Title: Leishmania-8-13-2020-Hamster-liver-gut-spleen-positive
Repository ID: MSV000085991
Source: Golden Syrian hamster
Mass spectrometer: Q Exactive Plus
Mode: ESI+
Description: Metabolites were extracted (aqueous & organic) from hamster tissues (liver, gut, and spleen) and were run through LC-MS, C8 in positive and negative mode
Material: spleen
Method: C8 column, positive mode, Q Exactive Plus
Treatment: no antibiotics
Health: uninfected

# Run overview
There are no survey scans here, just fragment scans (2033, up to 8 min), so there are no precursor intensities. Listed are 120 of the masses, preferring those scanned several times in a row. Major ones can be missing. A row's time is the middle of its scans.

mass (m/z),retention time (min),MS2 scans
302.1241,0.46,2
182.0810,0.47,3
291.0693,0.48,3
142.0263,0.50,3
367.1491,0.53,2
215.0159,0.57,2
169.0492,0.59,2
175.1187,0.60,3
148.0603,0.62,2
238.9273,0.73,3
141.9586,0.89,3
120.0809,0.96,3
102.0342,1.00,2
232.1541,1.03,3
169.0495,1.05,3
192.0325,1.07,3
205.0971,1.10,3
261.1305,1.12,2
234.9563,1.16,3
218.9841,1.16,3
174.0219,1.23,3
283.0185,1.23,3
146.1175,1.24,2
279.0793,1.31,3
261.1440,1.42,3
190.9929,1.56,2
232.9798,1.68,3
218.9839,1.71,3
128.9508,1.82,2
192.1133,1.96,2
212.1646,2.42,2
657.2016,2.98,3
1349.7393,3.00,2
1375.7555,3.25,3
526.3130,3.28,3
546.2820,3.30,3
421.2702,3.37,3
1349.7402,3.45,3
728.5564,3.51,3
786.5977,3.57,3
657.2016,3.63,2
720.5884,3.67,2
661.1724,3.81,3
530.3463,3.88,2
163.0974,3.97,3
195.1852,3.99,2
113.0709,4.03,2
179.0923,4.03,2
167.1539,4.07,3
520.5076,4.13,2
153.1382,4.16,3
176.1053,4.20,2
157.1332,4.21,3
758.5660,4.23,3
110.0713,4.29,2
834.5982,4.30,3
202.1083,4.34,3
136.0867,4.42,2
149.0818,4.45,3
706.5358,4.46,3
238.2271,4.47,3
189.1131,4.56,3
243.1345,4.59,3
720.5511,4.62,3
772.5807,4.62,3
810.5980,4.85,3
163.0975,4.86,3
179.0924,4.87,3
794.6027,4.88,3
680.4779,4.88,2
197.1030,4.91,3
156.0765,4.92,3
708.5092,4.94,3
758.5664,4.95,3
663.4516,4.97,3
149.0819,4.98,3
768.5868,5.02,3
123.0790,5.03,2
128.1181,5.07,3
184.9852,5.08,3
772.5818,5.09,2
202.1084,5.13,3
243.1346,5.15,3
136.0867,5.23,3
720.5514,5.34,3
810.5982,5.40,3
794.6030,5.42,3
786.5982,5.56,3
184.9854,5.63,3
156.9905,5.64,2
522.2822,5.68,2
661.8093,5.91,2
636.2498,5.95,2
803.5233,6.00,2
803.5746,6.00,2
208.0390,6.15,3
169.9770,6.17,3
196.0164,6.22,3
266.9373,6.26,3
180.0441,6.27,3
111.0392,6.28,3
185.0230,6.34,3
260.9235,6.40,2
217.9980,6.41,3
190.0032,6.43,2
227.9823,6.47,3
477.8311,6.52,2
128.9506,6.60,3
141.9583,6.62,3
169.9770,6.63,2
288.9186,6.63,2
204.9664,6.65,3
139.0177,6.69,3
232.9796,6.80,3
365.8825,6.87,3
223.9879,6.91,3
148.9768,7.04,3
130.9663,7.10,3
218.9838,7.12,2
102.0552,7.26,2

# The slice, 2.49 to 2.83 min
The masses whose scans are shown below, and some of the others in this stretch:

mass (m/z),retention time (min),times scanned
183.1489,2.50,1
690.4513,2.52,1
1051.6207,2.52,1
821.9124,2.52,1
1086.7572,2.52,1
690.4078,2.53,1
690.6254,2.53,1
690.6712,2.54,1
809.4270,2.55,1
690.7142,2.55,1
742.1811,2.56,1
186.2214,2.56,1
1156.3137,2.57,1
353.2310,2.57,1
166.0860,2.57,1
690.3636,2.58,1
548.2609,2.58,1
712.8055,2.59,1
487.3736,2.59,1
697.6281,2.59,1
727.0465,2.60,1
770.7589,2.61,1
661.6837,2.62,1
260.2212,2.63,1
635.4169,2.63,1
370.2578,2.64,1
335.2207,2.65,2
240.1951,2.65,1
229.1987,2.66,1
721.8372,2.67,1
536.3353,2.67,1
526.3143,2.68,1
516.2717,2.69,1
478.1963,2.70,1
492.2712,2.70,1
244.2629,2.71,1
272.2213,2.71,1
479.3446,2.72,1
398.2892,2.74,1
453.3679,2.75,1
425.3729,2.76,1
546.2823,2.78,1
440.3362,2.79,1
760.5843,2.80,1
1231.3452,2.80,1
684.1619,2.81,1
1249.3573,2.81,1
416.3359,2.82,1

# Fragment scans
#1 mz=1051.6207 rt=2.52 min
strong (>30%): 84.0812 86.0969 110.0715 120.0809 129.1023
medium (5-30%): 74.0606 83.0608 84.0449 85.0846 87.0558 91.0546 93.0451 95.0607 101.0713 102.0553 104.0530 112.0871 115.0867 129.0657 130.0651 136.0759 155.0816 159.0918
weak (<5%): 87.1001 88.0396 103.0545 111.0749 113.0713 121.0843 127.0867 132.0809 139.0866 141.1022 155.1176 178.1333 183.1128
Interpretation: Ion formula probably C48H97N2O18P2+. Another ion of the same compound would help confirm this. Estimated probability 0.85.
Assigned peaks: 74.0606 C3H8NO+; 83.0608 C4H7N2+; 84.0449 C4H6NO+; 84.0812 C5H10N+; 86.0969 C5H12N+; 87.0558 C3H7N2O+; 91.0546 C7H7+; 93.0451 C5H5N2+; 95.0607 C5H7N2+; 101.0713 C4H9N2O+; 102.0553 C4H8NO2+; 103.0545 C8H7+; 115.0867 C5H11N2O+; 120.0809 C8H10N+; 129.0657 C5H9N2O2+; 129.1023 C6H13N2O+; 130.0651 C9H8N+; 132.0809 C9H10N+; 136.0759 C8H10NO+; 141.1022 C7H13N2O+; 155.0816 C7H11N2O2+; 155.1176 C8H15N2O+; 159.0918 C10H11N2+; 183.1128 C9H15N2O2+

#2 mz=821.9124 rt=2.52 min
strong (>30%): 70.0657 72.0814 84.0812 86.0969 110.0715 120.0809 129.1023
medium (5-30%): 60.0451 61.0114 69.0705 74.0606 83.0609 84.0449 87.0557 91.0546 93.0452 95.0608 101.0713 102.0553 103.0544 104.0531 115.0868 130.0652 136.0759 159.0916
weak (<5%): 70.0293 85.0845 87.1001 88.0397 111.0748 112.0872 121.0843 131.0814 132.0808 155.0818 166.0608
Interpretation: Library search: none. No confident formula. Small ions: 159.0916 C10H11N2+, 130.0652 C9H8N+, 120.0809 C8H10N+, 115.0868 C5H11N2O+, 110.0715 C5H8N3+, 103.0544 C8H7+, 102.0553 C4H8NO2+, 101.0713 C4H9N2O+, 95.0608 C5H7N2+, 93.0452 C5H5N2+, 91.0546 C7H7+, 87.0557 C3H7N2O+, 86.0969 C5H12N+, 84.0812 C5H10N+, 84.0449 C4H6NO+, 83.0609 C4H7N2+, 74.0606 C3H8NO+, 72.0814 C4H10N+, 70.0657 C4H8N+, 69.0705 C5H9+, 60.0451 C2H6NO+.

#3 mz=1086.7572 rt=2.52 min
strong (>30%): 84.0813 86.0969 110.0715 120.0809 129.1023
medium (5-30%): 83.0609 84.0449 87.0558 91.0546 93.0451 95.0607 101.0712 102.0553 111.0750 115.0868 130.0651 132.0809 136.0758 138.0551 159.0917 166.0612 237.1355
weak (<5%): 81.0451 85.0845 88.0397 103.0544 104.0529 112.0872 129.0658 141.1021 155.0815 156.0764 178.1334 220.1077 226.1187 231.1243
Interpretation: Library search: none. No confident formula. Small ions: 159.0917 C10H11N2+, 132.0809 C9H10N+, 130.0651 C9H8N+, 120.0809 C8H10N+, 115.0868 C5H11N2O+, 110.0715 C5H8N3+, 102.0553 C4H8NO2+, 101.0712 C4H9N2O+, 95.0607 C5H7N2+, 93.0451 C5H5N2+, 91.0546 C7H7+, 87.0558 C3H7N2O+, 86.0969 C5H12N+, 84.0813 C5H10N+, 84.0449 C4H6NO+, 83.0609 C4H7N2+.

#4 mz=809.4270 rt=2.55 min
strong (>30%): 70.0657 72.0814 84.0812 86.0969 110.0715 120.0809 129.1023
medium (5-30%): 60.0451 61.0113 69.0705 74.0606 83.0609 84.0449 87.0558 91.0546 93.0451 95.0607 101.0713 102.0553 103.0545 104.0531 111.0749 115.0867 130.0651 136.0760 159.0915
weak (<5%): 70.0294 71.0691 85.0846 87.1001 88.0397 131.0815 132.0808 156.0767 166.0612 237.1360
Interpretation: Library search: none. No confident formula. Small ions: 159.0915 C10H11N2+, 130.0651 C9H8N+, 120.0809 C8H10N+, 115.0867 C5H11N2O+, 110.0715 C5H8N3+, 103.0545 C8H7+, 102.0553 C4H8NO2+, 101.0713 C4H9N2O+, 95.0607 C5H7N2+, 93.0451 C5H5N2+, 91.0546 C7H7+, 87.0558 C3H7N2O+, 86.0969 C5H12N+, 84.0812 C5H10N+, 84.0449 C4H6NO+, 83.0609 C4H7N2+, 74.0606 C3H8NO+, 72.0814 C4H10N+, 70.0657 C4H8N+, 69.0705 C5H9+, 60.0451 C2H6NO+.

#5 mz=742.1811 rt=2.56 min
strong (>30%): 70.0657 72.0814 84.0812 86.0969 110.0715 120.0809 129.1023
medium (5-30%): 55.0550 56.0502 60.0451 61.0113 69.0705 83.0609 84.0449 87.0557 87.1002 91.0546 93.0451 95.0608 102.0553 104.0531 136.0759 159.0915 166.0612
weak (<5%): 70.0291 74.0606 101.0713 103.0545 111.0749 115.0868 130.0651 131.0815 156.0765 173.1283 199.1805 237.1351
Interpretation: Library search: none. No confident formula. Small ions: 159.0915 C10H11N2+, 120.0809 C8H10N+, 110.0715 C5H8N3+, 102.0553 C4H8NO2+, 95.0608 C5H7N2+, 93.0451 C5H5N2+, 91.0546 C7H7+, 87.0557 C3H7N2O+, 86.0969 C5H12N+, 84.0812 C5H10N+, 84.0449 C4H6NO+, 83.0609 C4H7N2+, 72.0814 C4H10N+, 70.0657 C4H8N+, 69.0705 C5H9+, 60.0451 C2H6NO+, 56.0502 C3H6N+, 55.0550 C4H7+.

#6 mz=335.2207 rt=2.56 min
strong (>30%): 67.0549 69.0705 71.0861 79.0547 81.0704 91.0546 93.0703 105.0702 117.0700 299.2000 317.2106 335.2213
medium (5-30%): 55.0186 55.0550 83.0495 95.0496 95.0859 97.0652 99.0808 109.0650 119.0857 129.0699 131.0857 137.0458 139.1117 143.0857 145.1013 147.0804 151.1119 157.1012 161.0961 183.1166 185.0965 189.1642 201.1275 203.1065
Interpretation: The ion is C20H31O4+. Estimated probability 1.00.
Assigned peaks: 55.0186 C3H3O+; 55.0550 C4H7+; 67.0549 C5H7+; 69.0705 C5H9+; 71.0861 C5H11+; 79.0547 C6H7+; 81.0704 C6H9+; 83.0495 C5H7O+; 91.0546 C7H7+; 93.0703 C7H9+; 95.0496 C6H7O+; 95.0859 C7H11+; 97.0652 C6H9O+; 99.0808 C6H11O+; 105.0702 C8H9+; 109.0650 C7H9O+; 117.0700 C9H9+; 119.0857 C9H11+; 129.0699 C10H9+; 131.0857 C10H11+; 139.1117 C9H15O+; 143.0857 C11H11+; 145.1013 C11H13+; 147.0804 C10H11O+; 151.1119 C10H15O+; 157.1012 C12H13+; 161.0961 C11H13O+; 183.1166 C14H15+; 189.1642 C14H21+; 201.1275 C14H17O+; 203.1065 C13H15O2+; 299.2000 C20H27O2+ (2 H2O lost); 317.2106 C20H29O3+ (H2O lost); 335.2213 C20H31O4+ precursor

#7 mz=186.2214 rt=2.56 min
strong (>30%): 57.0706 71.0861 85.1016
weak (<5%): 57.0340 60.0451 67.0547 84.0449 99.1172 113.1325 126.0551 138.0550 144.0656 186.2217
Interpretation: The ion is C12H28N+. Estimated probability 1.00.
Assigned peaks: 57.0706 C4H9+; 71.0861 C5H11+; 85.1016 C6H13+; 186.2217 C12H28N+ precursor

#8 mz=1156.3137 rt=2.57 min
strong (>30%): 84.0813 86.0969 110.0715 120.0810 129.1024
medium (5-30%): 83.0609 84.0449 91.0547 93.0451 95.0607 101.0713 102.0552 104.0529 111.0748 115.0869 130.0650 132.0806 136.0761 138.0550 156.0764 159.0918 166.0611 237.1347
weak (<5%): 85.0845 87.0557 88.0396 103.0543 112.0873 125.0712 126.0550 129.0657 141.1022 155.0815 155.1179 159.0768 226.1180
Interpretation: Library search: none. No confident formula. Small ions: 159.0918 C10H11N2+, 156.0764 C6H10N3O2+, 136.0761 C8H10NO+, 132.0806 C9H10N+, 130.0650 C9H8N+, 120.0810 C8H10N+, 115.0869 C5H11N2O+, 110.0715 C5H8N3+, 102.0552 C4H8NO2+, 101.0713 C4H9N2O+, 95.0607 C5H7N2+, 93.0451 C5H5N2+, 91.0547 C7H7+, 86.0969 C5H12N+, 84.0813 C5H10N+, 84.0449 C4H6NO+, 83.0609 C4H7N2+.

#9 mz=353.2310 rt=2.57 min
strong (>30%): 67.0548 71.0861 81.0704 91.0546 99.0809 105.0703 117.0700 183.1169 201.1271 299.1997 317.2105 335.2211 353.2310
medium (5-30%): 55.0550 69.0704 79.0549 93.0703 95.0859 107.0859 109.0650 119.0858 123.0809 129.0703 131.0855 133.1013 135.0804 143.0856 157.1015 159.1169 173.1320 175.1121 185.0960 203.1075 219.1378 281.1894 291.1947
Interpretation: C20H32O5, [M+H]+: 15-keto Prostaglandin E1 or an isomer (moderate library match). CCCCCC(=O)C=CC1C(O)CC(=O)C1CCCCCCC(=O)O Could also be 13,14-dihydro-15-keto Prostaglandin D2 (CCCCCC(=O)CCC1C(=O)CC(O)C1CC=CCCCC(=O)O).
Assigned peaks: 71.0861 C5H11+; 79.0549 C6H7+; 81.0704 C6H9+; 91.0546 C7H7+; 95.0859 C7H11+; 99.0809 C6H11O+; 105.0703 C8H9+; 117.0700 C9H9+; 119.0858 C9H11+; 129.0703 C10H9+; 131.0855 C10H11+; 133.1013 C10H13+; 135.0804 C9H11O+; 143.0856 C11H11+; 157.1015 C12H13+; 159.1169 C12H15+; 173.1320 C13H17+; 175.1121 C12H15O+; 183.1169 C14H15+; 219.1378 C14H19O2+; 281.1894 C20H25O+; 317.2105 C20H29O3+ (2 H2O lost); 335.2211 C20H31O4+ (H2O lost); 353.2310 C20H33O5+ precursor

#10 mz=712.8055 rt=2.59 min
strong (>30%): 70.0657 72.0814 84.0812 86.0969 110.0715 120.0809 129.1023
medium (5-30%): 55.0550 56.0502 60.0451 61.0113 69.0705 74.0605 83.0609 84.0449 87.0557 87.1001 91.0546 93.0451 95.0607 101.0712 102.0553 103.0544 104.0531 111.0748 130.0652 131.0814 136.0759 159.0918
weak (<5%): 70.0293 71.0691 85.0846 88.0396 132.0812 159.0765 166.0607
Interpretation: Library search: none. No confident formula. Small ions: 159.0918 C10H11N2+, 131.0814 C5H11N2O2+, 130.0652 C9H8N+, 120.0809 C8H10N+, 110.0715 C5H8N3+, 103.0544 C8H7+, 102.0553 C4H8NO2+, 101.0712 C4H9N2O+, 95.0607 C5H7N2+, 93.0451 C5H5N2+, 91.0546 C7H7+, 87.0557 C3H7N2O+, 86.0969 C5H12N+, 84.0812 C5H10N+, 84.0449 C4H6NO+, 83.0609 C4H7N2+, 74.0605 C3H8NO+, 72.0814 C4H10N+, 70.0657 C4H8N+, 69.0705 C5H9+, 60.0451 C2H6NO+, 56.0502 C3H6N+, 55.0550 C4H7+.

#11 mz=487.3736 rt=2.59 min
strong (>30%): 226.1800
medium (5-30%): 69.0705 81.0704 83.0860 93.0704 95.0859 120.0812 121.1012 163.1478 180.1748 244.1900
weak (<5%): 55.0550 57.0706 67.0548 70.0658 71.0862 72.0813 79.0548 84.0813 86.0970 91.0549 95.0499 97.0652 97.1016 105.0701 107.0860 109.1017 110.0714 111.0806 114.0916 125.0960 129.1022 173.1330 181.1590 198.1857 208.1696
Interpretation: The ion is C26H51N2O6+. Estimated probability 0.98.
Assigned peaks: 55.0550 C4H7+; 67.0548 C5H7+; 69.0705 C5H9+; 81.0704 C6H9+; 83.0860 C6H11+; 84.0813 C5H10N+; 86.0970 C5H12N+; 93.0704 C7H9+; 95.0859 C7H11+; 97.1016 C7H13+; 107.0860 C8H11+; 120.0812 C8H10N+; 121.1012 C9H13+; 163.1478 C12H19+; 180.1748 C12H22N+; 198.1857 C12H24NO+; 226.1800 C13H24NO2+

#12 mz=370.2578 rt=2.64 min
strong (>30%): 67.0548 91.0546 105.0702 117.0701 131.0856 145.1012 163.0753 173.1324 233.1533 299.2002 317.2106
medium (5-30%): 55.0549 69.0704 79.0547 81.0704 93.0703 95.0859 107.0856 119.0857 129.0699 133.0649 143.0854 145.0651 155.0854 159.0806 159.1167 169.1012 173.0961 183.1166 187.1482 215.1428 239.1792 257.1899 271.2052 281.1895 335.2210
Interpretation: Appears at about the same time as scan 9, and the two masses fit one molecule, C20H32O5, as [M+H]+ there and [M+NH4]+ here. From this scan alone: Prostaglandin E2, CCCCCC(O)C=CC1C(O)CC(=O)C1CC=CCCCC(=O)O or a close isomer (C20H32O5, [M+NH4]+). Estimated probability 0.90.
Chance of each structure for C20H32O5 [M+NH4]+: Prostaglandin E2, CCCCCC(O)C=CC1C(O)CC(=O)C1CC=CCCCC(=O)O (0.34); PGI2, CCCCCC(O)C=CC1C(O)CC2OC(=CCCCC(=O)O)CC21 (0.06); CCCCCC=CCC(O)C=CC1C(=O)CC(O)C1CCCC(=O)O (0.06); CCCCC(O)CC=CC1C(O)CC(=O)C1CC=CCCCC(=O)O (0.04); CCCCCC(O)C=CC1C(O)CC2OCC(=CCCCC(=O)O)C21 (0.03); something else (0.47)
Assigned peaks: 55.0549 C4H7+; 67.0548 C5H7+; 69.0704 C5H9+; 79.0547 C6H7+; 81.0704 C6H9+; 91.0546 C7H7+; 93.0703 C7H9+; 95.0859 C7H11+; 105.0702 C8H9+; 107.0856 C8H11+; 117.0701 C9H9+; 119.0857 C9H11+; 129.0699 C10H9+; 131.0856 C10H11+; 133.0649 C9H9O+; 143.0854 C11H11+; 145.0651 C10H9O+; 145.1012 C11H13+; 155.0854 C12H11+; 159.0806 C11H11O+; 159.1167 C12H15+; 163.0753 C10H11O2+; 169.1012 C13H13+; 173.0961 C12H13O+; 173.1324 C13H17+; 183.1166 C14H15+; 187.1482 C14H19+; 239.1792 C18H23+; 257.1899 C18H25O+; 271.2052 C19H27O+; 281.1895 C20H25O+; 299.2002 C20H27O2+; 317.2106 C20H29O3+ (2 H2O + NH3 lost); 335.2210 C20H31O4+ (H2O + NH3 lost)

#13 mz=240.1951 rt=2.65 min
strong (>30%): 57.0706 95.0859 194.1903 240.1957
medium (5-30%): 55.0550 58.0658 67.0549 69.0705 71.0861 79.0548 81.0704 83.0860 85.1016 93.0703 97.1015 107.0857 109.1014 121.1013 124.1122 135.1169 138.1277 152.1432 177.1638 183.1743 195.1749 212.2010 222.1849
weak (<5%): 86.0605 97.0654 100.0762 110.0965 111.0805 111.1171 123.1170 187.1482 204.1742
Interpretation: The ion is C14H26NO2+. Estimated probability 1.00.
Assigned peaks: 55.0550 C4H7+; 57.0706 C4H9+; 58.0658 C3H8N+; 67.0549 C5H7+; 69.0705 C5H9+; 71.0861 C5H11+; 79.0548 C6H7+; 81.0704 C6H9+; 83.0860 C6H11+; 85.1016 C6H13+; 86.0605 C4H8NO+; 93.0703 C7H9+; 95.0859 C7H11+; 97.0654 C6H9O+; 97.1015 C7H13+; 100.0762 C5H10NO+; 107.0857 C8H11+; 109.1014 C8H13+; 110.0965 C7H12N+; 111.0805 C7H11O+; 111.1171 C8H15+; 121.1013 C9H13+; 123.1170 C9H15+; 124.1122 C8H14N+; 135.1169 C10H15+; 138.1277 C9H16N+; 152.1432 C10H18N+ (C4H8O2 lost); 177.1638 C13H21+ (CH5NO2 lost); 183.1743 C12H23O+ (C2H3NO lost); 187.1482 C14H19+ (2 H2O + NH3 lost); 194.1903 C13H24N+ (CH2O2 lost); 195.1749 C13H23O+ (CH3NO lost); 204.1742 C14H22N+ (2 H2O lost); 212.2010 C13H26NO+ (CO lost); 222.1849 C14H24NO+ (H2O lost); 240.1957 C14H26NO2+ precursor

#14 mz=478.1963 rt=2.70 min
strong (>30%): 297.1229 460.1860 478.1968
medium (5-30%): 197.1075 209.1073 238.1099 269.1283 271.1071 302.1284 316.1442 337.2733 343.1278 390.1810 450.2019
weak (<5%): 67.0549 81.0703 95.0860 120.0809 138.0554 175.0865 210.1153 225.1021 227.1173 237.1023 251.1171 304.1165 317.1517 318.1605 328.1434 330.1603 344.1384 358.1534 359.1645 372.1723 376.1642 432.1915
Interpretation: The ion is C26H28N3O6+. Estimated probability 0.99. Class: Tetrapyrroles and derivatives.
Assigned peaks: 67.0549 C5H7+; 81.0703 C6H9+; 95.0860 C7H11+; 120.0809 C8H10N+; 138.0554 C7H8NO2+; 175.0865 C10H11N2O+; 197.1075 C13H13N2+; 209.1073 C14H13N2+; 210.1153 C14H14N2+•; 225.1021 C14H13N2O+; 237.1023 C15H13N2O+; 238.1099 C15H14N2O+•; 251.1171 C13H17NO4+•; 269.1283 C16H17N2O2+; 271.1071 C15H15N2O3+; 297.1229 C17H17N2O3+; 302.1284 C19H16N3O+; 316.1442 C20H18N3O+; 317.1517 C17H21N2O4+; 318.1605 C20H20N3O+; 328.1434 C18H20N2O4+•; 330.1603 C21H20N3O+; 358.1534 C19H22N2O5+•; 359.1645 C24H23O3+; 372.1723 C23H22N3O2+; 390.1810 C23H24N3O3+ (C3H4O3 lost); 432.1915 C25H26N3O4+ (CH2O2 lost); 450.2019 C25H28N3O5+ (CO lost); 460.1860 C26H26N3O5+ (H2O lost); 478.1968 C26H28N3O6+ precursor

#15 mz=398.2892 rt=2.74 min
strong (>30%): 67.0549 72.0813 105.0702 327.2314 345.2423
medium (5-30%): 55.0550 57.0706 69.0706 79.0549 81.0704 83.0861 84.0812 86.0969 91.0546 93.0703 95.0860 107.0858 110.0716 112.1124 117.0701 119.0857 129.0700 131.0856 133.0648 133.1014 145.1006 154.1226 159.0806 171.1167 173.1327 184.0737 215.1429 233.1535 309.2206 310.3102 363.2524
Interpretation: The ion is C22H40NO5+. Estimated probability 1.00.
Assigned peaks: 55.0550 C4H7+; 57.0706 C4H9+; 67.0549 C5H7+; 69.0706 C5H9+; 79.0549 C6H7+; 81.0704 C6H9+; 83.0861 C6H11+; 91.0546 C7H7+; 93.0703 C7H9+; 95.0860 C7H11+; 105.0702 C8H9+; 107.0858 C8H11+; 117.0701 C9H9+; 119.0857 C9H11+; 129.0700 C10H9+; 131.0856 C10H11+; 133.0648 C9H9O+; 133.1014 C10H13+; 145.1006 C11H13+; 154.1226 C9H16NO+; 159.0806 C11H11O+; 171.1167 C13H15+; 173.1327 C13H17+; 215.1429 C15H19O+; 309.2206 C22H29O+; 310.3102 C20H40NO+ (C2O4 lost); 327.2314 C22H31O2+; 345.2423 C22H33O3+ (2 H2O + NH3 lost); 363.2524 C22H35O4+ (H2O + NH3 lost)

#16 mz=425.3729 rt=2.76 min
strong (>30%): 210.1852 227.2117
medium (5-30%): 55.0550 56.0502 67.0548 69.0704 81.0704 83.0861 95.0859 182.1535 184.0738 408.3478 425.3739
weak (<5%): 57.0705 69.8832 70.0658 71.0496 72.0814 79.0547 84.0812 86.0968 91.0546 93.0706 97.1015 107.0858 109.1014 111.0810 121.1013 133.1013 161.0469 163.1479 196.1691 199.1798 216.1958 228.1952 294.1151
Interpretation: Ion formula probably C25H49N2O3+. Estimated probability 0.83.
Assigned peaks: 55.0550 C4H7+; 56.0502 C3H6N+; 67.0548 C5H7+; 69.0704 C5H9+; 81.0704 C6H9+; 83.0861 C6H11+; 95.0859 C7H11+; 109.1014 C8H13+; 182.1535 C11H20NO+; 210.1852 C13H24NO+; 227.2117 C13H27N2O+; 408.3478 C25H46NO3+ (NH3 lost); 425.3739 C25H49N2O3+ precursor

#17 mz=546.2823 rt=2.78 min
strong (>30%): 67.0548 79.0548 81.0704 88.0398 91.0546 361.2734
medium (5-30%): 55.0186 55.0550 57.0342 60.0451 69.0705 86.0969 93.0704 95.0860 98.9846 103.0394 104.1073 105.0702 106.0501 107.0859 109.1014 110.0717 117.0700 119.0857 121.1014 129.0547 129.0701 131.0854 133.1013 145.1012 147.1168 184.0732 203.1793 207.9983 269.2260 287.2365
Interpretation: The ion is C26H45NO9P+. Estimated probability 0.99. Class: Glycerophospholipids.
Assigned peaks: 55.0186 C3H3O+; 55.0550 C4H7+; 57.0342 C3H5O+; 60.0451 C2H6NO+; 67.0548 C5H7+; 69.0705 C5H9+; 79.0548 C6H7+; 81.0704 C6H9+; 86.0969 C5H12N+; 88.0398 C3H6NO2+; 91.0546 C7H7+; 93.0704 C7H9+; 95.0860 C7H11+; 98.9846 H4O4P+; 103.0394 C4H7O3+; 104.1073 C5H14NO+; 105.0702 C8H9+; 106.0501 C3H8NO3+; 107.0859 C8H11+; 109.1014 C8H13+; 117.0700 C9H9+; 119.0857 C9H11+; 121.1014 C9H13+; 129.0547 C6H9O3+; 129.0701 C10H9+; 131.0854 C10H11+; 133.1013 C10H13+; 145.1012 C11H13+; 147.1168 C11H15+; 184.0732 C5H15NO4P+; 203.1793 C15H23+; 269.2260 C20H29+; 287.2365 C20H31O+; 361.2734 C23H37O3+

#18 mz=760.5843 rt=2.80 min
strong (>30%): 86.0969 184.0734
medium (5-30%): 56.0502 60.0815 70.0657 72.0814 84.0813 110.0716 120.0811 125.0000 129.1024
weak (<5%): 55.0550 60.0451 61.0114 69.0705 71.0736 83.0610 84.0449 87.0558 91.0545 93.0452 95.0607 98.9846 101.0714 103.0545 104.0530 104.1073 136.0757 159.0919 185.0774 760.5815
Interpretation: [M+H]+ of PC 34:1, C42H82NO8P (rule-based lipid annotation).
Assigned peaks: 56.0502 C3H6N+; 60.0815 C3H10N+; 70.0657 C4H8N+; 72.0814 C4H10N+; 84.0813 C5H10N+; 86.0969 C5H12N+; 120.0811 C8H10N+; 125.0000 C2H6O4P+; 184.0734 C5H15NO4P+; 760.5815 C42H83NO8P+ precursor

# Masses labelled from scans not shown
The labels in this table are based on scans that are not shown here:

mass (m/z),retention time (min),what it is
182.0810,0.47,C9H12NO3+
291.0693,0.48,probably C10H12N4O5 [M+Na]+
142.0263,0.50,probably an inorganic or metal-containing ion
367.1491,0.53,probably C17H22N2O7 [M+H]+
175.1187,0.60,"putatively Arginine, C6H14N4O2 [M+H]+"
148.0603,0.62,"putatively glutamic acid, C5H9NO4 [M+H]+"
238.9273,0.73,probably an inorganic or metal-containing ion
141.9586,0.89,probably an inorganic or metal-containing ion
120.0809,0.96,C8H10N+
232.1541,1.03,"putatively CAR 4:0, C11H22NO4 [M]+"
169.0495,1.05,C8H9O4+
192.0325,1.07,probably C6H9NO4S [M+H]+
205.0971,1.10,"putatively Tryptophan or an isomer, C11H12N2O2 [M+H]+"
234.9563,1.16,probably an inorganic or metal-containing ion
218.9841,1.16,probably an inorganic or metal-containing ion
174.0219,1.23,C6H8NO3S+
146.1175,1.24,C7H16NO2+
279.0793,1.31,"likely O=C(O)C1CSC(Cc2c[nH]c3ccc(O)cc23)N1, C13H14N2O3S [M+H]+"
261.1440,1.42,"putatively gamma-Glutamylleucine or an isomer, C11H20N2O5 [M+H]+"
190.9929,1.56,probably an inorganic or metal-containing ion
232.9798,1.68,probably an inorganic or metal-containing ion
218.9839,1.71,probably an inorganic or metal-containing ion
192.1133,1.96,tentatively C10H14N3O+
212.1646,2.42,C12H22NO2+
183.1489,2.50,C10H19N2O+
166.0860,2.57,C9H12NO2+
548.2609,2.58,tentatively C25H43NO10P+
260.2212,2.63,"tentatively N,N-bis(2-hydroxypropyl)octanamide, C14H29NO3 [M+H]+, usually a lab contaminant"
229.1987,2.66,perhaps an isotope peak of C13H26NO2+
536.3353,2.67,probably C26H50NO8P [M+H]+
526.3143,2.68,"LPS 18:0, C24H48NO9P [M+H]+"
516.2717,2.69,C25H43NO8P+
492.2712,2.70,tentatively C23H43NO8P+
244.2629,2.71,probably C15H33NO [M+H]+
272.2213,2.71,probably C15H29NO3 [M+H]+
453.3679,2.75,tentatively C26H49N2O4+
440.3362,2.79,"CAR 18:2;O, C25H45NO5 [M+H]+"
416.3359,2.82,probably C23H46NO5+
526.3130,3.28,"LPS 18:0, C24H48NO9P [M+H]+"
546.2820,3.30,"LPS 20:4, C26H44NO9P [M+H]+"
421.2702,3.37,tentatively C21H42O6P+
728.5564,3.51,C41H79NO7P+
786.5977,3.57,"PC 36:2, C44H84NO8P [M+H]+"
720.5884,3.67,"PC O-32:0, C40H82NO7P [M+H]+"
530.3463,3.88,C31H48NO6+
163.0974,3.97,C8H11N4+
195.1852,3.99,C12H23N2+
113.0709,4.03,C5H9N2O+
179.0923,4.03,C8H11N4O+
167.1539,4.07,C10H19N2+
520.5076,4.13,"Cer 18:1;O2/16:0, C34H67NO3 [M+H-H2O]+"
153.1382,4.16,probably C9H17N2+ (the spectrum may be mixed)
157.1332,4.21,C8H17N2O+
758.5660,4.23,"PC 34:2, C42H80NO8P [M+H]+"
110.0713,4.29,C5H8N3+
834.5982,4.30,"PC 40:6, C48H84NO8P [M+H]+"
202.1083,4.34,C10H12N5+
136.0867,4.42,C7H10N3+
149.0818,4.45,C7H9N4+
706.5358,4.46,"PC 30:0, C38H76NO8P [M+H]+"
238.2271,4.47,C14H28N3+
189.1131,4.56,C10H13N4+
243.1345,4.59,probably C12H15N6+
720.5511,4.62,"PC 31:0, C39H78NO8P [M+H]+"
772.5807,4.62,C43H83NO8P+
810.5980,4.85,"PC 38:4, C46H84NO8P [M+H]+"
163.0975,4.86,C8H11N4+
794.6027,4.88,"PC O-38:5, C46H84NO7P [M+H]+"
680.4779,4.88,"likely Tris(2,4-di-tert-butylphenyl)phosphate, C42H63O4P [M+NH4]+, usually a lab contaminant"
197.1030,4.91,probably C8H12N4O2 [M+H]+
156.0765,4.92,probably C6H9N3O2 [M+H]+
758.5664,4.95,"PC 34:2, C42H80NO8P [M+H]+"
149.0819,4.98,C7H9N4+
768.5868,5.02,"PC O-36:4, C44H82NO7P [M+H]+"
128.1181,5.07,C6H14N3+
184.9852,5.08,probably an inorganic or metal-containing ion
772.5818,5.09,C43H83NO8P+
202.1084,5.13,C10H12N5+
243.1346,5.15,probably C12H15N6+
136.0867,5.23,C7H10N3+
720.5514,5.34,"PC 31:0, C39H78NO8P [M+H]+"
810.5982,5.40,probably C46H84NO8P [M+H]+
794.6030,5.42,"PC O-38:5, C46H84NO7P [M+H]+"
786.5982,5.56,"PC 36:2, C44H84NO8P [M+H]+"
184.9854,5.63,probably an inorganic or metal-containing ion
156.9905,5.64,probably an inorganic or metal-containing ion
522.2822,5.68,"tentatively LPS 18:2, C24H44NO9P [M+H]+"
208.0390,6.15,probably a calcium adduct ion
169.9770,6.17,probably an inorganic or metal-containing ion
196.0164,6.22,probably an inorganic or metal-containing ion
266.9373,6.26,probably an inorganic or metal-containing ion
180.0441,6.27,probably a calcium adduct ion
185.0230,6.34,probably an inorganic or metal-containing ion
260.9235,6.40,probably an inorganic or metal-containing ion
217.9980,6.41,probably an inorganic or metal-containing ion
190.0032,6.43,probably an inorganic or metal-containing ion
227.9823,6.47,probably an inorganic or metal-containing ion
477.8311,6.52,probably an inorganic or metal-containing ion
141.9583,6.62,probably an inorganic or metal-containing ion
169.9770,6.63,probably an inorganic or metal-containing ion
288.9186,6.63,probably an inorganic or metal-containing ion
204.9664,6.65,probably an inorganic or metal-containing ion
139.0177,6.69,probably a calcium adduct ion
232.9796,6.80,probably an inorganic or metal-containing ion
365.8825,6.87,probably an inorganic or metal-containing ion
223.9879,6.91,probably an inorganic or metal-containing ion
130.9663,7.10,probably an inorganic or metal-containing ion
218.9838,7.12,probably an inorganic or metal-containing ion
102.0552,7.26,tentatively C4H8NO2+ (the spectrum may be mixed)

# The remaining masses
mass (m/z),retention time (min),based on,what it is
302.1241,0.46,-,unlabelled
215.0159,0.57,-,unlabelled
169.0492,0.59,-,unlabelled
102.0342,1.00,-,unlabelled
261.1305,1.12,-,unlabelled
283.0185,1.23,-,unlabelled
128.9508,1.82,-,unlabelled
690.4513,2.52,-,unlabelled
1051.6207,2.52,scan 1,tentatively C48H97N2O18P2+
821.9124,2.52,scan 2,unlabelled
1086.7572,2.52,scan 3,unlabelled
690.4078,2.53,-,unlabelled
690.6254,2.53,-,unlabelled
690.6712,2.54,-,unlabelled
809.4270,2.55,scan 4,unlabelled
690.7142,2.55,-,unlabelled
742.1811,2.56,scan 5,unlabelled
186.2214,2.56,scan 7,C12H28N+
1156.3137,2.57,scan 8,unlabelled
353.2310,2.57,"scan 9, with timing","tentatively 15-keto Prostaglandin E1 or an isomer, C20H32O5 [M+H]+, though it may just be [M+H]+ of the molecule that gives 370.2578 (Prostaglandin E2 or an isomer)"
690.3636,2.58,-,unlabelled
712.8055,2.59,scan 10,unlabelled
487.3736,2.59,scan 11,C26H51N2O6+
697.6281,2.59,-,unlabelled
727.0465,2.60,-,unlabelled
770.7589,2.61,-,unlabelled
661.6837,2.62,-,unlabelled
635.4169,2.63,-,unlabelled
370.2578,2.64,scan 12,"Prostaglandin E2 or an isomer, C20H32O5 [M+NH4]+"
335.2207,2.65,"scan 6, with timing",probably [M+H-H2O]+ of the molecule that gives 370.2578 (Prostaglandin E2 or an isomer)
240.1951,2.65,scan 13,C14H26NO2+
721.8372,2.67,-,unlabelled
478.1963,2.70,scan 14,C26H28N3O6+
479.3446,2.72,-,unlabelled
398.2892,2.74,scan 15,C22H40NO5+
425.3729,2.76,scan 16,tentatively C25H49N2O3+
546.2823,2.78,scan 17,C26H45NO9P+
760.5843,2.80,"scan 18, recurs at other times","PC 34:1, C42H82NO8P [M+H]+ (perhaps background, or a peak's tail)"
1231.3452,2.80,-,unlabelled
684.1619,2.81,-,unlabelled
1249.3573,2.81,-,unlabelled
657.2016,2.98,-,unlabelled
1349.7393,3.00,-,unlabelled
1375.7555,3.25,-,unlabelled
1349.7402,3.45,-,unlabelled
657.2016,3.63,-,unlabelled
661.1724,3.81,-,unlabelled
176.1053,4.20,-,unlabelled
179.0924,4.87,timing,probably [M+H-H2O]+ of the molecule that gives 197.1030 (C8H12N4O2)
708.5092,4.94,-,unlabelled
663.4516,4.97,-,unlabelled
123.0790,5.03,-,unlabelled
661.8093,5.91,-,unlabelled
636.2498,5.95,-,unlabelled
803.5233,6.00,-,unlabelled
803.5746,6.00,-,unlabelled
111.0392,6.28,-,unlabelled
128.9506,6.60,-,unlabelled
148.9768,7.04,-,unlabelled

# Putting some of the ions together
- At 2.64 min, 2 masses probably come from one molecule, Prostaglandin E2 or an isomer (C20H32O5): 370.2578 [M+NH4]+ and 335.2207 [M+H-H2O]+.
- At 4.91 min, 2 masses probably come from one molecule, C8H12N4O2: 197.1030 [M+H]+ and 179.0924 [M+H-H2O]+.